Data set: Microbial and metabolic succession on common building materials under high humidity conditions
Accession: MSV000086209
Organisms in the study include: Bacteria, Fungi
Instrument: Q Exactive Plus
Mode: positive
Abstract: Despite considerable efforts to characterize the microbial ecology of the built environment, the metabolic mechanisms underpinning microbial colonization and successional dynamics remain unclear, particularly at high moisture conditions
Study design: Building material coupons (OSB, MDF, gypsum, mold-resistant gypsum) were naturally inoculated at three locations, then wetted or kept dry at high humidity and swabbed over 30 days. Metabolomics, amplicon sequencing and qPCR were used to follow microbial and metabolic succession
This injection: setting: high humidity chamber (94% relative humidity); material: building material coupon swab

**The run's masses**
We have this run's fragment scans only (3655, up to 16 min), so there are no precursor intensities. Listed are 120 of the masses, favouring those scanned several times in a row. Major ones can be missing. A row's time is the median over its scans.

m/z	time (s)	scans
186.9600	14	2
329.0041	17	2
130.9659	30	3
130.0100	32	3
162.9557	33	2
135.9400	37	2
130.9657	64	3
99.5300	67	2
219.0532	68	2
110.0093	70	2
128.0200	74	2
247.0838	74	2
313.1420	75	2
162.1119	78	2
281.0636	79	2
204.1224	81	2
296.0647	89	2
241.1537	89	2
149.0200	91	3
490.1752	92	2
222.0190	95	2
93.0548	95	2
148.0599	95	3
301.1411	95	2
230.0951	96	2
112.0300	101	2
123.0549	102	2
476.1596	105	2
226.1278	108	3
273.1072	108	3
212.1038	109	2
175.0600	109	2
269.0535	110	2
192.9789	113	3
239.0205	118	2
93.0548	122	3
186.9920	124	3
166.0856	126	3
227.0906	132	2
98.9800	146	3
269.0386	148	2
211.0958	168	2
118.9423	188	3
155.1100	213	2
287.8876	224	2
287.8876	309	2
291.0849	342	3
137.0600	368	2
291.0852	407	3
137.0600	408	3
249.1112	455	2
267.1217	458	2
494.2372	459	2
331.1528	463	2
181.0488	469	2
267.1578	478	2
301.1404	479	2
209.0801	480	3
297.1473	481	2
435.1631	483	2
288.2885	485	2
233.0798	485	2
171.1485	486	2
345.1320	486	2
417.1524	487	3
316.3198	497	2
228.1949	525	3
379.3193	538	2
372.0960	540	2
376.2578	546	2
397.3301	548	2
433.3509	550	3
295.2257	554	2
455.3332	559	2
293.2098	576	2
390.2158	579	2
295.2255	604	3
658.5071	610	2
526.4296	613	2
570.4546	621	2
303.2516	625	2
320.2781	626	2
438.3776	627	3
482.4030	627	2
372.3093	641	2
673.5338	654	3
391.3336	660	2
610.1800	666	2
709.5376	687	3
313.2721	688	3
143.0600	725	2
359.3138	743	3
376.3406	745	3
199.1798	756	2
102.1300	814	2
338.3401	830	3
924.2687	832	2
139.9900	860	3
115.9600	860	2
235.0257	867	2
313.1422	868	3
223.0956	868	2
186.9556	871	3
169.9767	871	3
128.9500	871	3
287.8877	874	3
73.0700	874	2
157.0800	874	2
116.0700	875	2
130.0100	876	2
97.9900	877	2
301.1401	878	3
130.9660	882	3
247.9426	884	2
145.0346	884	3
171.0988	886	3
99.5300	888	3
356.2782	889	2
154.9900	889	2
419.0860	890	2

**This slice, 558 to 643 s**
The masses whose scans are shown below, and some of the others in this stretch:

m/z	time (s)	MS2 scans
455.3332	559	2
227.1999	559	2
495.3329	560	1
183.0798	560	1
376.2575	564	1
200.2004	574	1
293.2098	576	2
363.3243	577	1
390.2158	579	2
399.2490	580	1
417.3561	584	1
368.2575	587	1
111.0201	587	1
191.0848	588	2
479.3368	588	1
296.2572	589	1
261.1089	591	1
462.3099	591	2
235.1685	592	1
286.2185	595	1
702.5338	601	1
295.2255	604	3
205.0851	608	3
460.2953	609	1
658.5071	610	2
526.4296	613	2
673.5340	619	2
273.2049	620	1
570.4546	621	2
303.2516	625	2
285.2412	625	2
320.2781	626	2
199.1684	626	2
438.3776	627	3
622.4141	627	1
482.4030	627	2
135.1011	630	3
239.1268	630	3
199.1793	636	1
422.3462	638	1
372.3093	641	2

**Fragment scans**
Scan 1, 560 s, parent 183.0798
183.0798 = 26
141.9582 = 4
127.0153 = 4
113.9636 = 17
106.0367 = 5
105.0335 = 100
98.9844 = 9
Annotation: C13H10O, seen as [M+H]+; assigned to Benzophenone, O=C(c1ccccc1)c1ccccc1. Estimated probability 0.93. Likely class: Benzene and substituted derivatives.
Peak assignments:
105.0335: C7H5O+ benzoyl
183.0798: C13H11O+ precursor
Candidates for C13H10O [M+H]+, with the chance of each:
Benzophenone, O=C(c1ccccc1)c1ccccc1: 0.93
something else: 0.07

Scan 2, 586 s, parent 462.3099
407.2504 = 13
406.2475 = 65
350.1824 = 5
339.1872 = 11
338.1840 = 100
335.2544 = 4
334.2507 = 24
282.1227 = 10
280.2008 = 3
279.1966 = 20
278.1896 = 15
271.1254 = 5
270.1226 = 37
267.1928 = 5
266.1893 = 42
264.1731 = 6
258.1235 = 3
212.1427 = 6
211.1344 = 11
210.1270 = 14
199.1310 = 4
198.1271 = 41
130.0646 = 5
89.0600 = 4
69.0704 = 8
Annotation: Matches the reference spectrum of echinulin. Formula C29H39N3O2, ion [M+H]+, structure C=CC(C)(C)c1[nH]c2c(CC=C(C)C)cc(CC=C(C)C)cc2c1CC1NC(=O)C(C)NC1=O. (Organic acids and derivatives > Carboxylic acids and derivatives).
Peak assignments:
130.0646: C9H8N+ indolylmethyl (quinolinium)
198.1271: C14H16N+
210.1270: C15H16N+
211.1344: C15H17N+•
212.1427: C15H18N+
264.1731: C19H22N+
266.1893: C19H24N+
270.1226: C15H16N3O2+
278.1896: C20H24N+
279.1966: C20H25N+•
282.1227: C16H16N3O2+
334.2507: C24H32N+
338.1840: C20H24N3O2+
406.2475: C25H32N3O2+ (loss of C4H8)

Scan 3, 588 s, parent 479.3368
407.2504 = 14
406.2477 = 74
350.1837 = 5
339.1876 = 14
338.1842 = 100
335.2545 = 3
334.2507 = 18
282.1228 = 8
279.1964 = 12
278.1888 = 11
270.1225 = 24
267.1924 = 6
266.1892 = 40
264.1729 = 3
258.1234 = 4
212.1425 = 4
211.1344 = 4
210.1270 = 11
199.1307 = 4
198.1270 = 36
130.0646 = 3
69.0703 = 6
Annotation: Appears at about the same time as scan 2, and together they fit one molecule, C29H39N3O2, as [M+H]+ there and [M+NH4]+ here. So this ion is probably C29H43N4O2+.
Peak assignments:
69.0703: C5H9+
198.1270: C14H16N+
210.1270: C15H16N+
266.1892: C19H24N+
270.1225: C15H16N3O2+
278.1888: C20H24N+
279.1964: C20H25N+•
282.1228: C16H16N3O2+
334.2507: C24H32N+
338.1842: C20H24N3O2+
406.2477: C25H32N3O2+ (loss of C4H11N)
Candidates for C29H39N3O2 [M+NH4]+, with the chance of each:
echinulin, C=CC(C)(C)c1[nH]c2c(CC=C(C)C)cc(CC=C(C)C)cc2c1CC1N=C(O)C(C)N=C1O: 0.16
something else: 0.84

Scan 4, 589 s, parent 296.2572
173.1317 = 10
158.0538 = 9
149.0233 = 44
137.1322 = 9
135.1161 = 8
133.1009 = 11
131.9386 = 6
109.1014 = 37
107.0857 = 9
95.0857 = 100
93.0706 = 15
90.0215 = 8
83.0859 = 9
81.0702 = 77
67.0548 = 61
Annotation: Composition C18H34NO2+; not identified further. Estimated probability 1.00. Likely class: Fatty Acyls.
Peak assignments:
67.0548: C5H7+
81.0702: C6H9+
83.0859: C6H11+
93.0706: C7H9+
95.0857: C7H11+
107.0857: C8H11+
109.1014: C8H13+
133.1009: C10H13+
135.1161: C10H15+
137.1322: C10H17+

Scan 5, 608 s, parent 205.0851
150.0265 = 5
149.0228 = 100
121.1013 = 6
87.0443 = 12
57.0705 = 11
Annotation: Composition C12H13O3+; not identified further. Estimated probability 1.00.
Peak assignments:
57.0705: C4H9+
87.0443: C4H7O2+
121.1013: C9H13+ (loss of C3O3)
149.0228: C8H5O3+ (loss of C4H8)

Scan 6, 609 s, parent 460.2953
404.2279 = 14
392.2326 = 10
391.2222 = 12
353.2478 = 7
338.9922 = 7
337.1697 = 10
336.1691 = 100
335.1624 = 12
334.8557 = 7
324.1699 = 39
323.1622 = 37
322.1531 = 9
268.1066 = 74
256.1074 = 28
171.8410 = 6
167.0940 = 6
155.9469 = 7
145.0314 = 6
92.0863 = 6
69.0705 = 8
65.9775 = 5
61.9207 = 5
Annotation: Ion C29H38N3O2+, likely [M+H]+ of C29H37N3O2; structure open. Estimated probability 0.95.
Peak assignments:
69.0705: C5H9+
256.1074: C14H14N3O2+
268.1066: C15H14N3O2+
322.1531: C19H20N3O2+
323.1622: C19H21N3O2+•
324.1699: C19H22N3O2+
335.1624: C20H21N3O2+•
336.1691: C20H22N3O2+
353.2478: C24H33O2+
392.2326: C24H30N3O2+ (loss of C5H8)
Candidates for C29H37N3O2 [M+H]+, with the chance of each:
Dehydroechinulin, C=CC(C)(C)c1[nH]c2c(CC=C(C)C)cc(CC=C(C)C)cc2c1C=C1NC(=O)C(C)NC1=O: 0.14
Cristatin A, C=CC(C)(C)c1[nH]c2c(CC=C(C)C)c(CC=C(C)C)ccc2c1C=C1NC(=O)C(C)NC1=O: 0.09
Dehydrovariecolorin L, C=CC(C)(C)c1[nH]c2ccc(CC=C(C)C)c(CC=C(C)C)c2c1C=C1NC(=O)C(C)NC1=O: 0.08
something else: 0.69

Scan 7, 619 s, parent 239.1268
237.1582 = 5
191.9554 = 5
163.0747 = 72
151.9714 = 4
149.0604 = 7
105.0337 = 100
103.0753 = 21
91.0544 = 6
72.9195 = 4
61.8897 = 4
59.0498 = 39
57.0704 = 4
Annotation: Ion C13H19O4+, likely [M+H]+ of C13H18O4; structure open. Estimated probability 0.98.
Peak assignments:
57.0704: C4H9+
59.0498: C3H7O+
91.0544: C7H7+
103.0753: C5H11O2+
105.0337: C7H5O+
149.0604: C9H9O2+ (loss of C4H10O2)
163.0747: C10H11O2+ (loss of C3H8O2)
Candidates for C13H18O4 [M+H]+, with the chance of each:
2-[2-(2-methoxyethoxy)ethoxy]-1-phenylethanone, COCCOCCOCC(=O)c1ccccc1: 0.14
1-(2-hydroxypropoxy)propan-2-yl benzoate, CC(O)COCC(C)OC(=O)c1ccccc1: 0.09
something else: 0.77

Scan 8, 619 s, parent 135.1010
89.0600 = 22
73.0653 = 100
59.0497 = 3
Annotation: Composition C6H15O3+; not identified further. Estimated probability 1.00. Likely class: Organooxygen compounds.
Peak assignments:
73.0653: C4H9O+ (loss of C2H6O2)
89.0600: C4H9O2+ (loss of C2H6O)

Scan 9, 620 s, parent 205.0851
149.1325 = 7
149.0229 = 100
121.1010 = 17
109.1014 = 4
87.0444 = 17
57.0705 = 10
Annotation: Composition C12H13O3+; not identified further. Estimated probability 1.00. Likely class: Benzene and substituted derivatives.
Peak assignments:
57.0705: C4H9+
87.0444: C4H7O2+
121.1010: C9H13+ (loss of C3O3)
149.0229: C8H5O3+ (loss of C4H8)

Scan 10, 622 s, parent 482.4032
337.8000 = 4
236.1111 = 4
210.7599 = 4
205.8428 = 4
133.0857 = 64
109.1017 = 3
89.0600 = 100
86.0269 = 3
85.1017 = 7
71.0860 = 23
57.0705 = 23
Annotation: Ion C25H56NO7+, likely [M+NH4]+ of C25H52O7; structure open. Estimated probability 0.95. Likely class: Organooxygen compounds.
Peak assignments:
57.0705: C4H9+
71.0860: C5H11+
85.1017: C6H13+

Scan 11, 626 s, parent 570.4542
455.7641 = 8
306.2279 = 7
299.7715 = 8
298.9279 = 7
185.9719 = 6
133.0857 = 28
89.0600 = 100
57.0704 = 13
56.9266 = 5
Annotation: Ion C29H64NO9+, likely [M+NH4]+ of C29H60O9; structure open. Estimated probability 0.96. Likely class: Organooxygen compounds.
Peak assignments:
57.0704: C4H9+
89.0600: C4H9O2+
133.0857: C6H13O3+
306.2279: C15H32NO5+
Candidates for C29H60O9 [M+NH4]+, with the chance of each:
CCCCCCCCCCCCCOCCOCCOCCOCCOCCOCCOCCOCCO: 0.25
CC(C)CCCCCCCCCCOCCOCCOCCOCCOCCOCCOCCOCCO: 0.03
something else: 0.72

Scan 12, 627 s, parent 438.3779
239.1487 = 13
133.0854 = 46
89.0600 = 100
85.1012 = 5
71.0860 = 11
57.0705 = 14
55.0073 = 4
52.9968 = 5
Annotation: Ion C23H52NO6+, likely [M+NH4]+ of C23H48O6; structure open. Estimated probability 0.96. Likely class: Organooxygen compounds.
Peak assignments:
57.0705: C4H9+
71.0860: C5H11+
85.1012: C6H13+
239.1487: C10H23O6+
Candidates for C23H48O6 [M+NH4]+, with the chance of each:
2-[2-[2-[2-(2-tridecoxyethoxy)ethoxy]ethoxy]ethoxy]ethanol, CCCCCCCCCCCCCOCCOCCOCCOCCOCCO: 0.28
something else: 0.72

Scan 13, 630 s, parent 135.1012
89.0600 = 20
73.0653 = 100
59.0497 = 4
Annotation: Composition C6H15O3+; not identified further. Estimated probability 1.00. Likely class: Organooxygen compounds.
Peak assignments:
59.0497: C3H7O+ (loss of C3H8O2)
73.0653: C4H9O+ (loss of C2H6O2)
89.0600: C4H9O2+ (loss of C2H6O)

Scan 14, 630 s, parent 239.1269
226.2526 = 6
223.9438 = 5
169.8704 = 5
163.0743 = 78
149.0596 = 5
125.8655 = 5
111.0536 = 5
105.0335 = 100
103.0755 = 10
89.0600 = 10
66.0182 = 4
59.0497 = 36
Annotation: Ion C13H19O4+, likely [M+H]+ of C13H18O4; structure open. Estimated probability 0.98.
Peak assignments:
59.0497: C3H7O+
89.0600: C4H9O2+
103.0755: C5H11O2+
105.0335: C7H5O+
149.0596: C9H9O2+ (loss of C4H10O2)
163.0743: C10H11O2+ (loss of C3H8O2)
Candidates for C13H18O4 [M+H]+, with the chance of each:
2-[2-(2-methoxyethoxy)ethoxy]-1-phenylethanone, COCCOCCOCC(=O)c1ccccc1: 0.14
1-(2-hydroxypropoxy)propan-2-yl benzoate, CC(O)COCC(C)OC(=O)c1ccccc1: 0.09
something else: 0.77

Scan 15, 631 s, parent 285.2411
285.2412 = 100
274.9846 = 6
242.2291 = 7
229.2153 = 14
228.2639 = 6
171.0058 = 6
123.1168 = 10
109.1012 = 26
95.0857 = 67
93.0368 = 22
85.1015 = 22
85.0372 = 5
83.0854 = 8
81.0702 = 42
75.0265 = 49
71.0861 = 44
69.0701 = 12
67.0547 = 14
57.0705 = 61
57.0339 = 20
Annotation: Composition C17H33O3+; not identified further. Estimated probability 1.00. Likely class: Glycerolipids.
Peak assignments:
57.0339: C3H5O+
57.0705: C4H9+
67.0547: C5H7+
69.0701: C5H9+
71.0861: C5H11+
81.0702: C6H9+
83.0854: C6H11+
85.1015: C6H13+
95.0857: C7H11+
109.1012: C8H13+
123.1168: C9H15+
229.2153: C14H29O2+ (loss of C3H4O)
285.2412: C17H33O3+ precursor

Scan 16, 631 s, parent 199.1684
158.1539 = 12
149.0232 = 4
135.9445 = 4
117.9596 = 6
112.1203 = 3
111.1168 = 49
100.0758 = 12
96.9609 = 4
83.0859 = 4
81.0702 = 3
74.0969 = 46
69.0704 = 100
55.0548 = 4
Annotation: Ion C12H23O2+, likely [M+H]+ of C12H22O2; structure open. Estimated probability 0.96.
Peak assignments:
55.0548: C4H7+
69.0704: C5H9+
83.0859: C6H11+
111.1168: C8H15+ (loss of C4H8O2)

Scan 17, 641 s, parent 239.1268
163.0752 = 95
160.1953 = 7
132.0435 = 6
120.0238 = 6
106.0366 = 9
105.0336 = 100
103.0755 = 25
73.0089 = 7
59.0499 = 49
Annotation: Ion C13H19O4+, likely [M+H]+ of C13H18O4; structure open. Estimated probability 0.98.
Peak assignments:
59.0499: C3H7O+
103.0755: C5H11O2+
105.0336: C7H5O+
163.0752: C10H11O2+ (loss of C3H8O2)
Candidates for C13H18O4 [M+H]+, with the chance of each:
2-[2-(2-methoxyethoxy)ethoxy]-1-phenylethanone, COCCOCCOCC(=O)c1ccccc1: 0.14
1-(2-hydroxypropoxy)propan-2-yl benzoate, CC(O)COCC(C)OC(=O)c1ccccc1: 0.09
something else: 0.77

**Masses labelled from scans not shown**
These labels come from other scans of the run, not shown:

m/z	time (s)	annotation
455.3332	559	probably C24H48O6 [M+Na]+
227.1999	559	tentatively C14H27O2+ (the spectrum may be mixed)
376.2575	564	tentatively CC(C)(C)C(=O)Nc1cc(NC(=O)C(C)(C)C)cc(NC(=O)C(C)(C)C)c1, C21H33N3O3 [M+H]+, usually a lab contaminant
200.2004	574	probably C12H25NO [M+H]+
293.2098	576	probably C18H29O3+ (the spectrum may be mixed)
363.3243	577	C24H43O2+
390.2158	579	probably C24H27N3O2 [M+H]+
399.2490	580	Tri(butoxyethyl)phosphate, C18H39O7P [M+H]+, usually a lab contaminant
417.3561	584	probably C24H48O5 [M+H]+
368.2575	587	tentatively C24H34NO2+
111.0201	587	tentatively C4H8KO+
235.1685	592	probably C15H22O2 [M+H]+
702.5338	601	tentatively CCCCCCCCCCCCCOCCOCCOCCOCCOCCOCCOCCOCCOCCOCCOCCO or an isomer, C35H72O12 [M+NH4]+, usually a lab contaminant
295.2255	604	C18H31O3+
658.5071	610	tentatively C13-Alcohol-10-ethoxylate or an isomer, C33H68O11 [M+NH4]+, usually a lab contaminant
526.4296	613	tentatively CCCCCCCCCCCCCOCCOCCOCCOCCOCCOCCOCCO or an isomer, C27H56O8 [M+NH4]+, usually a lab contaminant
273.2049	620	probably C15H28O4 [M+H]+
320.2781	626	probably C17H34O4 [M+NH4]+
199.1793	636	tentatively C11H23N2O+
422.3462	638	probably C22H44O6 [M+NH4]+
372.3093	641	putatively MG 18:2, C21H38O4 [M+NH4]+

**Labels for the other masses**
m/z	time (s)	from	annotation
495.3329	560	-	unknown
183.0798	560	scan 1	Benzophenone, C13H10O [M+H]+, usually a lab contaminant
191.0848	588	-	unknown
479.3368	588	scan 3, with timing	probably [M+NH4]+ of the molecule that gives 462.3099 (putatively echinulin)
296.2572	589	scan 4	C18H34NO2+
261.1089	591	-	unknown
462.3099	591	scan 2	putatively echinulin, C29H39N3O2 [M+H]+
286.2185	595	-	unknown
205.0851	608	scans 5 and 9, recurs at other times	C12H13O3+ (perhaps background, or a peak's tail)
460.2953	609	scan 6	probably C29H37N3O2 [M+H]+
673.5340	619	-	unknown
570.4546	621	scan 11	probably C29H60O9 [M+NH4]+, in a PEG-type series, so probably a contaminant
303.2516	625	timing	probably [M+H]+ of the molecule that gives 320.2781 (C17H34O4)
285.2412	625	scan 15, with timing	probably [M+H-H2O]+ of the molecule that gives 320.2781 (C17H34O4)
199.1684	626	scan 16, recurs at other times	probably C12H22O2 [M+H]+ (perhaps background, or a peak's tail)
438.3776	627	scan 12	probably C23H48O6 [M+NH4]+, in a PEG-type series, so probably a contaminant
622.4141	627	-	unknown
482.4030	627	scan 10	probably C25H52O7 [M+NH4]+, in a PEG-type series, so probably a contaminant
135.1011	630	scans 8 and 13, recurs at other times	C6H15O3+ (perhaps background, or a peak's tail)
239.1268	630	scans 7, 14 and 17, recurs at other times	probably C13H18O4 [M+H]+ (perhaps background, or a peak's tail)

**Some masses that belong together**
- At 591 s, 2 masses probably come from one molecule, putatively echinulin (C29H39N3O2): 462.3099 [M+H]+ and 479.3368 [M+NH4]+.
- At 626 s, 3 masses probably come from one molecule, C17H34O4: 320.2781 [M+NH4]+, 303.2516 [M+H]+ and 285.2412 [M+H-H2O]+.